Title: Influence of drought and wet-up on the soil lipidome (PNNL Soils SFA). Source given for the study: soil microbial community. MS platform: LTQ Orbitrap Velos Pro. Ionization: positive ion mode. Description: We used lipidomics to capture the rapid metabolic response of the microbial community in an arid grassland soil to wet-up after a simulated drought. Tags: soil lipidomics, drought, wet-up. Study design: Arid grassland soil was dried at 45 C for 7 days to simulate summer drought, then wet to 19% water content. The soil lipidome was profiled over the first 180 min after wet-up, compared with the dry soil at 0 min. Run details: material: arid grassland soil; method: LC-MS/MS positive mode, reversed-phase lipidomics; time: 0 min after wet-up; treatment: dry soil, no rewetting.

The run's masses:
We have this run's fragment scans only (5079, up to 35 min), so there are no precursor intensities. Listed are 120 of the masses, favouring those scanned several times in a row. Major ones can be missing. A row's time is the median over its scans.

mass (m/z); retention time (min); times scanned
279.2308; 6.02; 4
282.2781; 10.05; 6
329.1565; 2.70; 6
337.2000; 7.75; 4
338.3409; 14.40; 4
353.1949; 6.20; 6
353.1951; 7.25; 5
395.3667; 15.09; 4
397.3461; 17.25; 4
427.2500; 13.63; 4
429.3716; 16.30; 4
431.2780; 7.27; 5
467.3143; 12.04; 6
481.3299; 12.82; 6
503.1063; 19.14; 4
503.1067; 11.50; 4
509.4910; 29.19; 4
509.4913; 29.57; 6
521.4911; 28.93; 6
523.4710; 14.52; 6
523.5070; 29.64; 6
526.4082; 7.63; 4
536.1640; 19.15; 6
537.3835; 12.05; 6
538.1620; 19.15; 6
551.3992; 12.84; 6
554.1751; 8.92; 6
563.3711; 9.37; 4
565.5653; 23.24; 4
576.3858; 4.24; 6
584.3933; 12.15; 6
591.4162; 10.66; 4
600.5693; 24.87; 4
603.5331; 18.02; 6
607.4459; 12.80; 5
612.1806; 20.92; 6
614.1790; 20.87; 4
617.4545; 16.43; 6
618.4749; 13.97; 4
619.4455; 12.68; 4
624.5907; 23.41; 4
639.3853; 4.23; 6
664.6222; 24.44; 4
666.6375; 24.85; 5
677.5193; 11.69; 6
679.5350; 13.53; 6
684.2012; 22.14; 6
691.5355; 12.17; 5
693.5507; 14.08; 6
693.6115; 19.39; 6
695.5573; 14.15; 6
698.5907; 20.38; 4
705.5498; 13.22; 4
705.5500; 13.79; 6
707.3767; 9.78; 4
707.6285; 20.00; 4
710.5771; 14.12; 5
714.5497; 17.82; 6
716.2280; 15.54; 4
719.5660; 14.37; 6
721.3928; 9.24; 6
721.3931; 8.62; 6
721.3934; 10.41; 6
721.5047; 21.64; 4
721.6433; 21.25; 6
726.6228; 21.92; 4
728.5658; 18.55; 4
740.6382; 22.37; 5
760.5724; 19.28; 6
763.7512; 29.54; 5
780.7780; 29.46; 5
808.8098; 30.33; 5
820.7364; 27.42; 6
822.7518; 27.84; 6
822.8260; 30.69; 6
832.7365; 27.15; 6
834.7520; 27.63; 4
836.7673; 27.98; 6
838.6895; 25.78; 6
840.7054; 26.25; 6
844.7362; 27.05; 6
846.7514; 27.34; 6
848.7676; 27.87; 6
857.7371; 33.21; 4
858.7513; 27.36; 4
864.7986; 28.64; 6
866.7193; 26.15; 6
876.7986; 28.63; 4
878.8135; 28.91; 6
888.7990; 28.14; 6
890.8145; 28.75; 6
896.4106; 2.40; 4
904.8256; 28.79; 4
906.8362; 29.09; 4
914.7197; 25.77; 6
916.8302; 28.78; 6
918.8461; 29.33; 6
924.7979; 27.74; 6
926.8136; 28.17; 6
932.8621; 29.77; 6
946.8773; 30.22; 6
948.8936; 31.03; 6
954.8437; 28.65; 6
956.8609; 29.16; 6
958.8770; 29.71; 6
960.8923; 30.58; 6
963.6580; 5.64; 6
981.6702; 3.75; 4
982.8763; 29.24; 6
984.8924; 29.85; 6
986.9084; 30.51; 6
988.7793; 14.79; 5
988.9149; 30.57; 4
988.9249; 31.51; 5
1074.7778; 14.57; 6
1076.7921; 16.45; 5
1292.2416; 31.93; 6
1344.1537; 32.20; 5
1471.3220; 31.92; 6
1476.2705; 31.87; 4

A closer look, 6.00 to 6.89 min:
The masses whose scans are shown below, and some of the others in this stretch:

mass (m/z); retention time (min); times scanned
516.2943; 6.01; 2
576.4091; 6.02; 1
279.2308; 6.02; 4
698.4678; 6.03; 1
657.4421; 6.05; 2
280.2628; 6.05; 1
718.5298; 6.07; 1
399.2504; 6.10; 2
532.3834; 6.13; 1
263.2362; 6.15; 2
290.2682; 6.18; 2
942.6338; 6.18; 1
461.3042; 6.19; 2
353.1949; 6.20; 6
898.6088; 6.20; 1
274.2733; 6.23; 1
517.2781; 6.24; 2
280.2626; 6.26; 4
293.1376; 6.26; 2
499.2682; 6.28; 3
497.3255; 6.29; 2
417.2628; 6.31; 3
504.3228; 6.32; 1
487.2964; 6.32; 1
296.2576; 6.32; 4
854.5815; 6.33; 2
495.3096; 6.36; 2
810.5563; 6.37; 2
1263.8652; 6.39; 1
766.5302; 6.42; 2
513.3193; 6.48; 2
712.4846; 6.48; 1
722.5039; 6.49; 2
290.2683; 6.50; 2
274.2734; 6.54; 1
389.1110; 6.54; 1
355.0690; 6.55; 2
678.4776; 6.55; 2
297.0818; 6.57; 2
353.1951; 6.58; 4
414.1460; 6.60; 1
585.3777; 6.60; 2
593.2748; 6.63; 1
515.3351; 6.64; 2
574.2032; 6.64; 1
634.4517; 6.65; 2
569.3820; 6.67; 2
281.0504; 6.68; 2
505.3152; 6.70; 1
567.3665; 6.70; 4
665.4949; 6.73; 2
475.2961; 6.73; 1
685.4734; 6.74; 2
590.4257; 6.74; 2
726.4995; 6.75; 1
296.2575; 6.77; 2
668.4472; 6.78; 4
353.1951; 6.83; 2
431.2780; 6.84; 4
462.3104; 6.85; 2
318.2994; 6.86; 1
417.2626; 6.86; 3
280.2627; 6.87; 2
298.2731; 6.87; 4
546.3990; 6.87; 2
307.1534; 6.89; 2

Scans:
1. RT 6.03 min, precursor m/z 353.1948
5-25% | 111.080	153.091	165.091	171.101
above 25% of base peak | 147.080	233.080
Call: Likely formula C19H28O6 ([M+H]+, ion C19H29O6+).

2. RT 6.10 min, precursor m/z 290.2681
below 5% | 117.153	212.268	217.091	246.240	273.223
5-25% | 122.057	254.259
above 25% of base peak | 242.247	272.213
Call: Best ion formula, uncertain: C16H36NO3+.
Annotated peaks: 242.247 C15H32NO+ loss of CH4O2

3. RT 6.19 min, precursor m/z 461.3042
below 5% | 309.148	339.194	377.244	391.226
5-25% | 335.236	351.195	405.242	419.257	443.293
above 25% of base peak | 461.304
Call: Level 4: C31H41O3+.
Annotated peaks: 309.148 C20H21O3+ loss of C11H20; 335.236 C24H31O+ loss of C7H10O2; 339.194 C22H27O3+ loss of C9H14; 351.195 C23H27O3+ loss of C8H14; 391.226 C26H31O3+ loss of C5H10; 405.242 C27H33O3+ loss of C4H8; 419.257 C28H35O3+ loss of C3H6; 443.293 C31H39O2+ loss of H2O; 461.304 precursor

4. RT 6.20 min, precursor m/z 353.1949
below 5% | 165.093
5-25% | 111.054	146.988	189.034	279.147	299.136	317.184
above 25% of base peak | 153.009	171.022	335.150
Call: The ion is C19H29O6+. This scan alone may not settle the call. Some main peaks are unassigned, so the spectrum may be mixed.

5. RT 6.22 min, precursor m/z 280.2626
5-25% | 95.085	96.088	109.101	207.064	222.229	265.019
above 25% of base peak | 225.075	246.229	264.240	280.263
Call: The ion is C18H34NO+. This scan alone may not settle the call. Some main peaks are unassigned, so the spectrum may be mixed.

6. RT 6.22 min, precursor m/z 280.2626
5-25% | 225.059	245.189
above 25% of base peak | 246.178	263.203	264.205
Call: The ion is C18H34NO+. This scan alone may not settle the call. Some main peaks are unassigned, so the spectrum may be mixed.

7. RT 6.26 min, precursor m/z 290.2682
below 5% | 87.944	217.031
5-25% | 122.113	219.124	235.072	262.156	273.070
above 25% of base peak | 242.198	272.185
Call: Best ion formula, uncertain: C16H36NO3+. Some main peaks are unassigned, so the spectrum may be mixed.

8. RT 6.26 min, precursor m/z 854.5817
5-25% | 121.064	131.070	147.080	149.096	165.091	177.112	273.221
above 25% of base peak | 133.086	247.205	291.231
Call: Tentatively CCCCCCCCCc1ccc(OCCOCCOCCOCCOCCOCCOCCOCCOCCOCCOCCOCCOCCOCCO)cc1 or a related isomer (C43H80O15, [M+NH4]+).
Annotated peaks: 121.064 C8H9O+; 131.070 C6H11O3+; 133.086 C6H13O3+; 147.080 C10H11O+; 149.096 C10H13O+; 165.091 C10H13O2+; 177.112 C8H17O4+; 247.205 C17H27O+; 273.221 C19H29O+; 291.231 C19H31O2+
Ranked candidates for C43H80O15 [M+NH4]+: 0.23 CCCCCCCCCc1ccc(OCCOCCOCCOCCOCCOCCOCCOCCOCCOCCOCCOCCOCCOCCO)cc1; 0.04 CCC(C)CCC(CC)c1ccc(OCCOCCOCCOCCOCCOCCOCCOCCOCCOCCOCCOCCOCCOCCO)cc1; 0.03 CCCCCCC(C)(C)c1ccc(OCCOCCOCCOCCOCCOCCOCCOCCOCCOCCOCCOCCOCCOCCO)cc1; 0.70 none of these

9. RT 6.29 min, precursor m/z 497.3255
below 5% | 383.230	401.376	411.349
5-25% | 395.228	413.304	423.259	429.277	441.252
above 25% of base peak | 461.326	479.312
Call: The ion is C31H45O5+. This scan alone may not settle the call.

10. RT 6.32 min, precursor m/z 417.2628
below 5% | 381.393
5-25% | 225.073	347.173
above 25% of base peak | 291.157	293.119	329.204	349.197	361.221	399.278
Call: The ion is C25H37O5+. This scan alone may not settle the call. Some main peaks are unassigned, so the spectrum may be mixed.

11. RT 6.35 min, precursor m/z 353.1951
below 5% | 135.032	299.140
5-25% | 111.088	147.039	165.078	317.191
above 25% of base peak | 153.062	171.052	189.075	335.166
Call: The ion is C19H29O6+. This scan alone may not settle the call. Some main peaks are unassigned, so the spectrum may be mixed.

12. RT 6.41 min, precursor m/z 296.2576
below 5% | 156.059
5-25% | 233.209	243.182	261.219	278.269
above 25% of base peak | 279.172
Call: Best ion formula, uncertain: C18H34NO2+. Some main peaks are unassigned, so the spectrum may be mixed.

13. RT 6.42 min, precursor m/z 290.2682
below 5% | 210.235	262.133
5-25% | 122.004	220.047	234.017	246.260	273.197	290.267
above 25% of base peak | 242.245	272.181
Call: The ion is C16H36NO3+. This scan alone may not settle the call. Some main peaks are unassigned, so the spectrum may be mixed.

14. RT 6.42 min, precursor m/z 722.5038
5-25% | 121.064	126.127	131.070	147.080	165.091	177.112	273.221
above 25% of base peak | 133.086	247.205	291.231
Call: The ion is C37H72NO12+. Class: Phenol ethers.
Annotated peaks: 121.064 C8H9O+; 131.070 C6H11O3+; 133.086 C6H13O3+; 147.080 C10H11O+; 165.091 C10H13O2+; 177.112 C8H17O4+; 247.205 C17H27O+; 273.221 C19H29O+; 291.231 C19H31O2+

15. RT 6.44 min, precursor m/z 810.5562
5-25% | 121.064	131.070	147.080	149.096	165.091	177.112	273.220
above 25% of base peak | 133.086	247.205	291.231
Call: Tentatively CCCCCCCCCc1ccc(OCCOCCOCCOCCOCCOCCOCCOCCOCCOCCOCCOCCOCCO)cc1 or a related isomer (C41H76O14, [M+NH4]+).
Annotated peaks: 121.064 C8H9O+; 131.070 C6H11O3+; 133.086 C6H13O3+; 147.080 C10H11O+; 149.096 C10H13O+; 165.091 C10H13O2+; 177.112 C8H17O4+; 247.205 C17H27O+; 273.220 C19H29O+; 291.231 C19H31O2+
Ranked candidates for C41H76O14 [M+NH4]+: 0.38 CCCCCCCCCc1ccc(OCCOCCOCCOCCOCCOCCOCCOCCOCCOCCOCCOCCOCCO)cc1; 0.06 CCC(C)CCC(CC)c1ccc(OCCOCCOCCOCCOCCOCCOCCOCCOCCOCCOCCOCCOCCO)cc1; 0.05 CCCCCCC(C)(C)c1ccc(OCCOCCOCCOCCOCCOCCOCCOCCOCCOCCOCCOCCOCCO)cc1; 0.04 CCCCCC(C)(CC)c1ccc(OCCOCCOCCOCCOCCOCCOCCOCCOCCOCCOCCOCCOCCO)cc1; 0.47 none of these

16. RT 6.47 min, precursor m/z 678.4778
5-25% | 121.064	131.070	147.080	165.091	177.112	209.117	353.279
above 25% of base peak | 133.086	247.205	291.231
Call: Tentatively CCCCCCCCCc1ccc(OCCOCCOCCOCCOCCOCCOCCOCCOCCOCCO)cc1 or a related isomer (C35H64O11, [M+NH4]+). Class: Phenol ethers.
Annotated peaks: 121.064 C8H9O+; 131.070 C6H11O3+; 133.086 C6H13O3+; 147.080 C10H11O+; 165.091 C10H13O2+; 177.112 C8H17O4+; 209.117 C12H17O3+; 247.205 C17H27O+; 291.231 C19H31O2+
Ranked candidates for C35H64O11 [M+NH4]+: 0.34 CCCCCCCCCc1ccc(OCCOCCOCCOCCOCCOCCOCCOCCOCCOCCO)cc1; 0.06 CC(C)CC(C)CC(C)c1ccc(OCCOCCOCCOCCOCCOCCOCCOCCOCCOCCO)cc1; 0.06 CCC(C)CCC(CC)c1ccc(OCCOCCOCCOCCOCCOCCOCCOCCOCCOCCO)cc1; 0.04 CCCCCCC(C)(C)c1ccc(OCCOCCOCCOCCOCCOCCOCCOCCOCCOCCO)cc1; 0.03 CC(C)CCCCCCc1ccc(OCCOCCOCCOCCOCCOCCOCCOCCOCCOCCO)cc1; 0.47 none of these

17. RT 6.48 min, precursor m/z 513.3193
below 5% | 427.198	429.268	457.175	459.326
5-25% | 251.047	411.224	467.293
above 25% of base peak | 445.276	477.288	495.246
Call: The ion is C31H45O6+. This scan alone may not settle the call. Some main peaks are unassigned, so the spectrum may be mixed.

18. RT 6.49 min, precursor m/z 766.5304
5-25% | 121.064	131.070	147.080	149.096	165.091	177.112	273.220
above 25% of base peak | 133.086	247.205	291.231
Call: Tentatively CCCCCCCCCc1ccc(OCCOCCOCCOCCOCCOCCOCCOCCOCCOCCOCCOCCO)cc1 or a related isomer (C39H72O13, [M+NH4]+).
Annotated peaks: 121.064 C8H9O+; 131.070 C6H11O3+; 133.086 C6H13O3+; 147.080 C10H11O+; 149.096 C10H13O+; 165.091 C10H13O2+; 177.112 C8H17O4+; 247.205 C17H27O+; 273.220 C19H29O+; 291.231 C19H31O2+
Ranked candidates for C39H72O13 [M+NH4]+: 0.36 CCCCCCCCCc1ccc(OCCOCCOCCOCCOCCOCCOCCOCCOCCOCCOCCOCCO)cc1; 0.04 CCC(C)CCC(CC)c1ccc(OCCOCCOCCOCCOCCOCCOCCOCCOCCOCCOCCOCCO)cc1; 0.03 CCCCCCC(C)(C)c1ccc(OCCOCCOCCOCCOCCOCCOCCOCCOCCOCCOCCOCCO)cc1; 0.57 none of these

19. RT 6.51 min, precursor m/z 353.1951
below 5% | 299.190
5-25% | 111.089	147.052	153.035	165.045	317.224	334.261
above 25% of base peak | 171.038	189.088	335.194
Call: The ion is C19H29O6+. This scan alone may not settle the call. Some main peaks are unassigned, so the spectrum may be mixed.

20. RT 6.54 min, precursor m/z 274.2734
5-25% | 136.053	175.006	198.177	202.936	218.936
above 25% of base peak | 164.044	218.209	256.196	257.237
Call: Best ion formula, uncertain: C16H36NO2+. Some main peaks are unassigned, so the spectrum may be mixed.

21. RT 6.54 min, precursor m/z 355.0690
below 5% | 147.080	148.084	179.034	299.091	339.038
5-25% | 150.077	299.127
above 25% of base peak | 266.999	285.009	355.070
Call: Likely siloxane background ion.

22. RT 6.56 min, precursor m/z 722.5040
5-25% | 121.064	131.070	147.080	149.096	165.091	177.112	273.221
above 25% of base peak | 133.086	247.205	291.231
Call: Tentatively CCCCCCCCCc1ccc(OCCOCCOCCOCCOCCOCCOCCOCCOCCOCCOCCO)cc1 or a related isomer (C37H68O12, [M+NH4]+).
Annotated peaks: 121.064 C8H9O+; 131.070 C6H11O3+; 133.086 C6H13O3+; 147.080 C10H11O+; 149.096 C10H13O+; 165.091 C10H13O2+; 177.112 C8H17O4+; 247.205 C17H27O+; 273.221 C19H29O+; 291.231 C19H31O2+
Ranked candidates for C37H68O12 [M+NH4]+: 0.39 CCCCCCCCCc1ccc(OCCOCCOCCOCCOCCOCCOCCOCCOCCOCCOCCO)cc1; 0.05 CCCCCCC(C)(C)c1ccc(OCCOCCOCCOCCOCCOCCOCCOCCOCCOCCOCCO)cc1; 0.05 CCC(C)CCC(CC)c1ccc(OCCOCCOCCOCCOCCOCCOCCOCCOCCOCCOCCO)cc1; 0.04 CCCCCC(C)(CC)c1ccc(OCCOCCOCCOCCOCCOCCOCCOCCOCCOCCOCCO)cc1; 0.47 none of these

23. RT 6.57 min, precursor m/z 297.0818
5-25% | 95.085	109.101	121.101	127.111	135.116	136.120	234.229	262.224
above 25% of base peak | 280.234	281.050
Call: By mass alone: 95.085 C7H11+.

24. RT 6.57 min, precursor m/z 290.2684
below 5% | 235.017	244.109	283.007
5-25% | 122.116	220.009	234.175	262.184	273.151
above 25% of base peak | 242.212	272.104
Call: Best ion formula, uncertain: C16H36NO3+. Some main peaks are unassigned, so the spectrum may be mixed.

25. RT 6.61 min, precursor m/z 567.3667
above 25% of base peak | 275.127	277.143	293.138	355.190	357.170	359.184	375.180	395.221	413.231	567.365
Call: Likely formula C35H50O6 ([M+H]+, ion C35H51O6+).
Annotated peaks: 275.127 C16H19O4+; 277.143 C16H21O4+; 293.138 C16H21O5+; 355.190 C22H27O4+; 357.170 C21H25O5+; 359.184 C21H27O5+; 375.180 C21H27O6+ loss of C14H24; 395.221 C25H31O4+ loss of C10H20O2; 413.231 C25H33O5+ loss of C10H18O; 567.365 precursor

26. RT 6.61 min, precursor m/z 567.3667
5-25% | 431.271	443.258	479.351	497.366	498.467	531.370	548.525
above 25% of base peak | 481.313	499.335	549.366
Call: The ion is C35H51O6+. This scan alone may not settle the call. Some main peaks are unassigned, so the spectrum may be mixed.

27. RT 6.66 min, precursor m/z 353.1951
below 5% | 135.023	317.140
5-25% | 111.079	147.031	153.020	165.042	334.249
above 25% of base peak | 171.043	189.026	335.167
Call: The ion is C19H29O6+. This scan alone may not settle the call. Some main peaks are unassigned, so the spectrum may be mixed.

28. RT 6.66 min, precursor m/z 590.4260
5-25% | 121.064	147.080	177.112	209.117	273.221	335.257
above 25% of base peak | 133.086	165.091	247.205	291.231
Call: Tentatively CCCCCCCCCc1ccc(OCCOCCOCCOCCOCCOCCOCCOCCO)cc1 or a related isomer (C31H56O9, [M+NH4]+).
Annotated peaks: 121.064 C8H9O+; 147.080 C10H11O+; 165.091 C10H13O2+; 209.117 C12H17O3+; 247.205 C17H27O+; 273.221 C19H29O+; 291.231 C19H31O2+
Ranked candidates for C31H56O9 [M+NH4]+: 0.32 CCCCCCCCCc1ccc(OCCOCCOCCOCCOCCOCCOCCOCCO)cc1; 0.06 CCCCCCC(C)(C)c1ccc(OCCOCCOCCOCCOCCOCCOCCOCCO)cc1; 0.04 CCC(C)CCC(CC)c1ccc(OCCOCCOCCOCCOCCOCCOCCOCCO)cc1; 0.04 CCCCC(CCCC)c1ccc(OCCOCCOCCOCCOCCOCCOCCOCCO)cc1; 0.03 CCCCCC(C)(CC)c1ccc(OCCOCCOCCOCCOCCOCCOCCOCCO)cc1; 0.51 none of these

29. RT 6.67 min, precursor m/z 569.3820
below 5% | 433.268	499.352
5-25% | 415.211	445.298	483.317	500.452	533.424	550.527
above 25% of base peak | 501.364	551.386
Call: The ion is C35H53O6+. This scan alone may not settle the call. Some main peaks are unassigned, so the spectrum may be mixed.

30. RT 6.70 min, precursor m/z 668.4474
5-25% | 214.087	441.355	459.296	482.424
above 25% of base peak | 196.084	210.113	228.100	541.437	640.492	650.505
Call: The ion is C35H62N3O9+. This scan alone may not settle the call.

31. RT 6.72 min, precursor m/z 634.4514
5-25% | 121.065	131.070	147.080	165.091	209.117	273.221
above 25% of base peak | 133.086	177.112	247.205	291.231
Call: [M+NH4]+ of C33H60O10; best candidate, uncertain: Nonoxynol-9, CCCCCCCCCc1ccc(OCCOCCOCCOCCOCCOCCOCCOCCOCCO)cc1.
Annotated peaks: 121.065 C8H9O+; 131.070 C6H11O3+; 133.086 C6H13O3+; 147.080 C10H11O+; 165.091 C10H13O2+; 177.112 C8H17O4+; 209.117 C12H17O3+; 247.205 C17H27O+; 273.221 C19H29O+; 291.231 C19H31O2+
Ranked candidates for C33H60O10 [M+NH4]+: 0.52 Nonoxynol-9, CCCCCCCCCc1ccc(OCCOCCOCCOCCOCCOCCOCCOCCOCCO)cc1; 0.07 CCC(C)CCC(CC)c1ccc(OCCOCCOCCOCCOCCOCCOCCOCCOCCO)cc1; 0.06 CCC(C)CC(C)(CC)c1ccc(OCCOCCOCCOCCOCCOCCOCCOCCOCCO)cc1; 0.05 CCCCCCC(C)(C)c1ccc(OCCOCCOCCOCCOCCOCCOCCOCCOCCO)cc1; 0.30 none of these

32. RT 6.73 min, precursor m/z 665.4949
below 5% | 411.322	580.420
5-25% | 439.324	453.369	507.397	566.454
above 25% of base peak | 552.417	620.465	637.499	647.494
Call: Best ion formula, uncertain: C35H65N6O6+.

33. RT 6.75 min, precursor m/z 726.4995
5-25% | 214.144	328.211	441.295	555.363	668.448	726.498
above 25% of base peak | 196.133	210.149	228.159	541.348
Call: The ion is C37H68N5O9+. This ion alone may not settle the call.
Annotated peaks: 196.133 C11H18NO2+; 210.149 C12H20NO2+; 214.144 C11H20NO3+; 228.159 C12H22NO3+; 441.295 C23H41N2O6+; 541.348 C28H49N2O8+ loss of C9H19N3O; 555.363 C29H51N2O8+ loss of C8H17N3O; 668.448 C35H62N3O9+ loss of C2H6N2; 726.498 precursor

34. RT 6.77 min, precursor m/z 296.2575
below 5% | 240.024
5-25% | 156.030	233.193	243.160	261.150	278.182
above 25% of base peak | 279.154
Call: Best ion formula, uncertain: C18H34NO2+. Some main peaks are unassigned, so the spectrum may be mixed.

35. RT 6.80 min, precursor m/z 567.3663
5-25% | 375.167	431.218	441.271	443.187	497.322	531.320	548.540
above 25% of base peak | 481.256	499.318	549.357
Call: Likely formula C35H50O6 ([M+H]+, ion C35H51O6+). This scan alone may not settle the call.
Annotated peaks: 481.256 C29H37O6+ loss of C6H14; 499.318 C34H43O3+; 549.357 C35H49O5+ loss of H2O

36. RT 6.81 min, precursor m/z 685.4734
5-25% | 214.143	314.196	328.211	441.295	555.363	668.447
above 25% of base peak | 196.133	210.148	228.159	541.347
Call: Likely formula C35H61N3O9 ([M+NH4]+, ion C35H65N4O9+).
Annotated peaks: 196.133 C11H18NO2+; 210.148 C12H20NO2+; 214.143 C11H20NO3+; 228.159 C12H22NO3+; 314.196 C16H28NO5+; 328.211 C17H30NO5+; 441.295 C23H41N2O6+; 541.347 C28H49N2O8+ loss of C7H16N2O; 555.363 C29H51N2O8+ loss of C6H14N2O; 668.447 C35H62N3O9+ loss of NH3
Ranked candidates for C35H61N3O9 [M+NH4]+: 0.10 Enniatin A1, CCC(C)C1C(=O)OC(C(C)C)C(=O)N(C)C(C(C)CC)C(=O)OC(C(C)C)C(=O)N(C)C(C(C)C)C(=O)OC(C(C)C)C(=O)N1C; 0.03 CCC(C)C1C(=O)OC(C(C)C)C(=O)N(C)C(CC(C)C)C(=O)OC(C(C)C)C(=O)N(C)C(C(C)C)C(=O)OC(C(C)C)C(=O)N1C; 0.87 none of these

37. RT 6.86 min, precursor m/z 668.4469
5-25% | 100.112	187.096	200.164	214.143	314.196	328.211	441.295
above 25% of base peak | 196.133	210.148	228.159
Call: Appears at about the same time as scan 36, and together they fit one molecule, C35H61N3O9, as [M+NH4]+ there and [M+H]+ here. Tentatively CCC(C)C1C(=O)OC(C(C)C)C(=O)N(C)C(CC(C)C)C(=O)OC(C(C)C)C(=O)N(C)C(C(C)C)C(=O)OC(C(C)C)C(=O)N1C or a related isomer (C35H61N3O9, [M+H]+).
Annotated peaks: 100.112 C6H14N+; 187.096 C9H15O4+; 196.133 C11H18NO2+; 200.164 C11H22NO2+; 210.148 C12H20NO2+; 214.143 C11H20NO3+; 228.159 C12H22NO3+; 314.196 C16H28NO5+; 328.211 C17H30NO5+; 441.295 C23H41N2O6+

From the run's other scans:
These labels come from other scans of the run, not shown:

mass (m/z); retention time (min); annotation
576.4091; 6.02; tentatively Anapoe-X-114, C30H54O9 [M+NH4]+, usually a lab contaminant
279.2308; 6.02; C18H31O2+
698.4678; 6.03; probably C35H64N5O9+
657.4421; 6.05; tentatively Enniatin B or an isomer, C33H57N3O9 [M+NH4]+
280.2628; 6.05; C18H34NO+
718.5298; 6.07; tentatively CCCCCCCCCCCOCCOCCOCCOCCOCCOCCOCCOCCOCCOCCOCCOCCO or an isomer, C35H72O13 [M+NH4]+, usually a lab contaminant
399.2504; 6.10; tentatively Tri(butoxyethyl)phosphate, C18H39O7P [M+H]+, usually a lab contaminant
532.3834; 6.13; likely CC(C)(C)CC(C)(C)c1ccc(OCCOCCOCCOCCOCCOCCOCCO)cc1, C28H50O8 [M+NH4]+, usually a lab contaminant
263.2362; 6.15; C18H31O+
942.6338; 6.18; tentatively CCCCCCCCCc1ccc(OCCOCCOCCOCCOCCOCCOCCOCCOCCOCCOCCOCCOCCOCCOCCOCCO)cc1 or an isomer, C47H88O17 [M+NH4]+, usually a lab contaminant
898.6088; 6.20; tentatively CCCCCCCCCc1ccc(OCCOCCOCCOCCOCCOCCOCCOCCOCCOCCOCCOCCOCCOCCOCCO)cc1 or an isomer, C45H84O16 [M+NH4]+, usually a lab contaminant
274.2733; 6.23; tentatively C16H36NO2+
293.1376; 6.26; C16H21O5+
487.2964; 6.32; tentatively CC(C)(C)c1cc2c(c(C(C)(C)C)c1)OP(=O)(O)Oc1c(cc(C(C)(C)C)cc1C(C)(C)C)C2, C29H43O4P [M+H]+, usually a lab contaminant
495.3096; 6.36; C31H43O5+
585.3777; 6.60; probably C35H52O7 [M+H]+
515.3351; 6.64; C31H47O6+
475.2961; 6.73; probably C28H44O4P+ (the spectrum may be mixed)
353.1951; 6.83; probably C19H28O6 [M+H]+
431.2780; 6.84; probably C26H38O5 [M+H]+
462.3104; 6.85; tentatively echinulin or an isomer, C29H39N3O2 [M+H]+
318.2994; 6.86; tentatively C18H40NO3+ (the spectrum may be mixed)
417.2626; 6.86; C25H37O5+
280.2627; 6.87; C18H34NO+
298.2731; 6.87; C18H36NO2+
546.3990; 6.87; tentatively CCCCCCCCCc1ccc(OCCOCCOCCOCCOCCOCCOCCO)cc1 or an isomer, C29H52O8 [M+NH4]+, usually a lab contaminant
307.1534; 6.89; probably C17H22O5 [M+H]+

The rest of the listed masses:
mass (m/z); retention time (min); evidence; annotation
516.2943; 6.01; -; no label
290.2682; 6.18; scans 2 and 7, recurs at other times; tentatively C16H36NO3+ (perhaps background, or a peak's tail)
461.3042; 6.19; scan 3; C31H41O3+
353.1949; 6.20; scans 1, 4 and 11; probably C19H28O6 [M+H]+
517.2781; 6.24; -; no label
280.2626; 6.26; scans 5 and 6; probably C18H34NO+ (the spectrum may be mixed)
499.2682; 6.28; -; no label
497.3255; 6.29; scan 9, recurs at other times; probably C31H45O5+ (perhaps background, or a peak's tail)
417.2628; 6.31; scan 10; probably C25H37O5+ (the spectrum may be mixed)
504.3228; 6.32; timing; probably [M+NH4]+ of the molecule that gives 487.2964 (C29H43O4P), usually a lab contaminant
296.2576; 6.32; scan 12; tentatively C18H34NO2+ (the spectrum may be mixed)
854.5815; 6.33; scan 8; tentatively CCCCCCCCCc1ccc(OCCOCCOCCOCCOCCOCCOCCOCCOCCOCCOCCOCCOCCOCCO)cc1 or an isomer, C43H80O15 [M+NH4]+, usually a lab contaminant
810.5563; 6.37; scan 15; tentatively CCCCCCCCCc1ccc(OCCOCCOCCOCCOCCOCCOCCOCCOCCOCCOCCOCCOCCO)cc1 or an isomer, C41H76O14 [M+NH4]+, usually a lab contaminant
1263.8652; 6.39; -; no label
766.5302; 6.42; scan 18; tentatively CCCCCCCCCc1ccc(OCCOCCOCCOCCOCCOCCOCCOCCOCCOCCOCCOCCO)cc1 or an isomer, C39H72O13 [M+NH4]+, usually a lab contaminant
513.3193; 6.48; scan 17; probably C31H45O6+ (the spectrum may be mixed)
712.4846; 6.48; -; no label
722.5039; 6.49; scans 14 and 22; tentatively CCCCCCCCCc1ccc(OCCOCCOCCOCCOCCOCCOCCOCCOCCOCCOCCO)cc1 or an isomer, C37H68O12 [M+NH4]+, usually a lab contaminant
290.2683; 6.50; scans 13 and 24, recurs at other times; probably C16H36NO3+ (the spectrum may be mixed) (perhaps background, or a peak's tail)
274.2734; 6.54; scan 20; tentatively C16H36NO2+ (the spectrum may be mixed)
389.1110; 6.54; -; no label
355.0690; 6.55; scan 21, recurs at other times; probably a siloxane background ion (perhaps background, or a peak's tail)
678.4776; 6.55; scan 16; tentatively CCCCCCCCCc1ccc(OCCOCCOCCOCCOCCOCCOCCOCCOCCOCCO)cc1 or an isomer, C35H64O11 [M+NH4]+, usually a lab contaminant
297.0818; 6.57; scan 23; no label
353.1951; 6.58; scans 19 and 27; probably C19H29O6+ (the spectrum may be mixed)
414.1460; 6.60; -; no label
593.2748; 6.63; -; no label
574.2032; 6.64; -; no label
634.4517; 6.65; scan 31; tentatively Nonoxynol-9, C33H60O10 [M+NH4]+, usually a lab contaminant
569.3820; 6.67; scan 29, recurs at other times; probably C35H53O6+ (the spectrum may be mixed) (perhaps background, or a peak's tail)
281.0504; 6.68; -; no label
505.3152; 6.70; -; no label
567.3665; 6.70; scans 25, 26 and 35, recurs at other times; probably C35H50O6 [M+H]+ (perhaps background, or a peak's tail)
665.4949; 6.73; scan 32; tentatively C35H65N6O6+
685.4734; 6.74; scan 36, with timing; probably [M+NH4]+ of the molecule that gives 668.4472 (C35H61N3O9)
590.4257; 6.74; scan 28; tentatively CCCCCCCCCc1ccc(OCCOCCOCCOCCOCCOCCOCCOCCO)cc1 or an isomer, C31H56O9 [M+NH4]+, usually a lab contaminant
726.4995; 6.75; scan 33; probably C37H68N5O9+
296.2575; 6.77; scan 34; tentatively C18H34NO2+ (the spectrum may be mixed)
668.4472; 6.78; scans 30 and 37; tentatively CCC(C)C1C(=O)OC(C(C)C)C(=O)N(C)C(CC(C)C)C(=O)OC(C(C)C)C(=O)N(C)C(C(C)C)C(=O)OC(C(C)C)C(=O)N1C or an isomer, C35H61N3O9 [M+H]+

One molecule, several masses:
- At 6.32 min, 2 masses probably come from one molecule, tentatively CC(C)(C)c1cc2c(c(C(C)(C)C)c1)OP(=O)(O)Oc1c(cc(C(C)(C)C)cc1C(C)(C)C)C2 (C29H43O4P), usually a lab contaminant: 487.2964 [M+H]+ and 504.3228 [M+NH4]+.
- At 6.78 min, 2 masses probably come from one molecule, tentatively CCC(C)C1C(=O)OC(C(C)C)C(=O)N(C)C(CC(C)C)C(=O)OC(C(C)C)C(=O)N(C)C(C(C)C)C(=O)OC(C(C)C)C(=O)N1C or an isomer (C35H61N3O9): 668.4472 [M+H]+ and 685.4734 [M+NH4]+.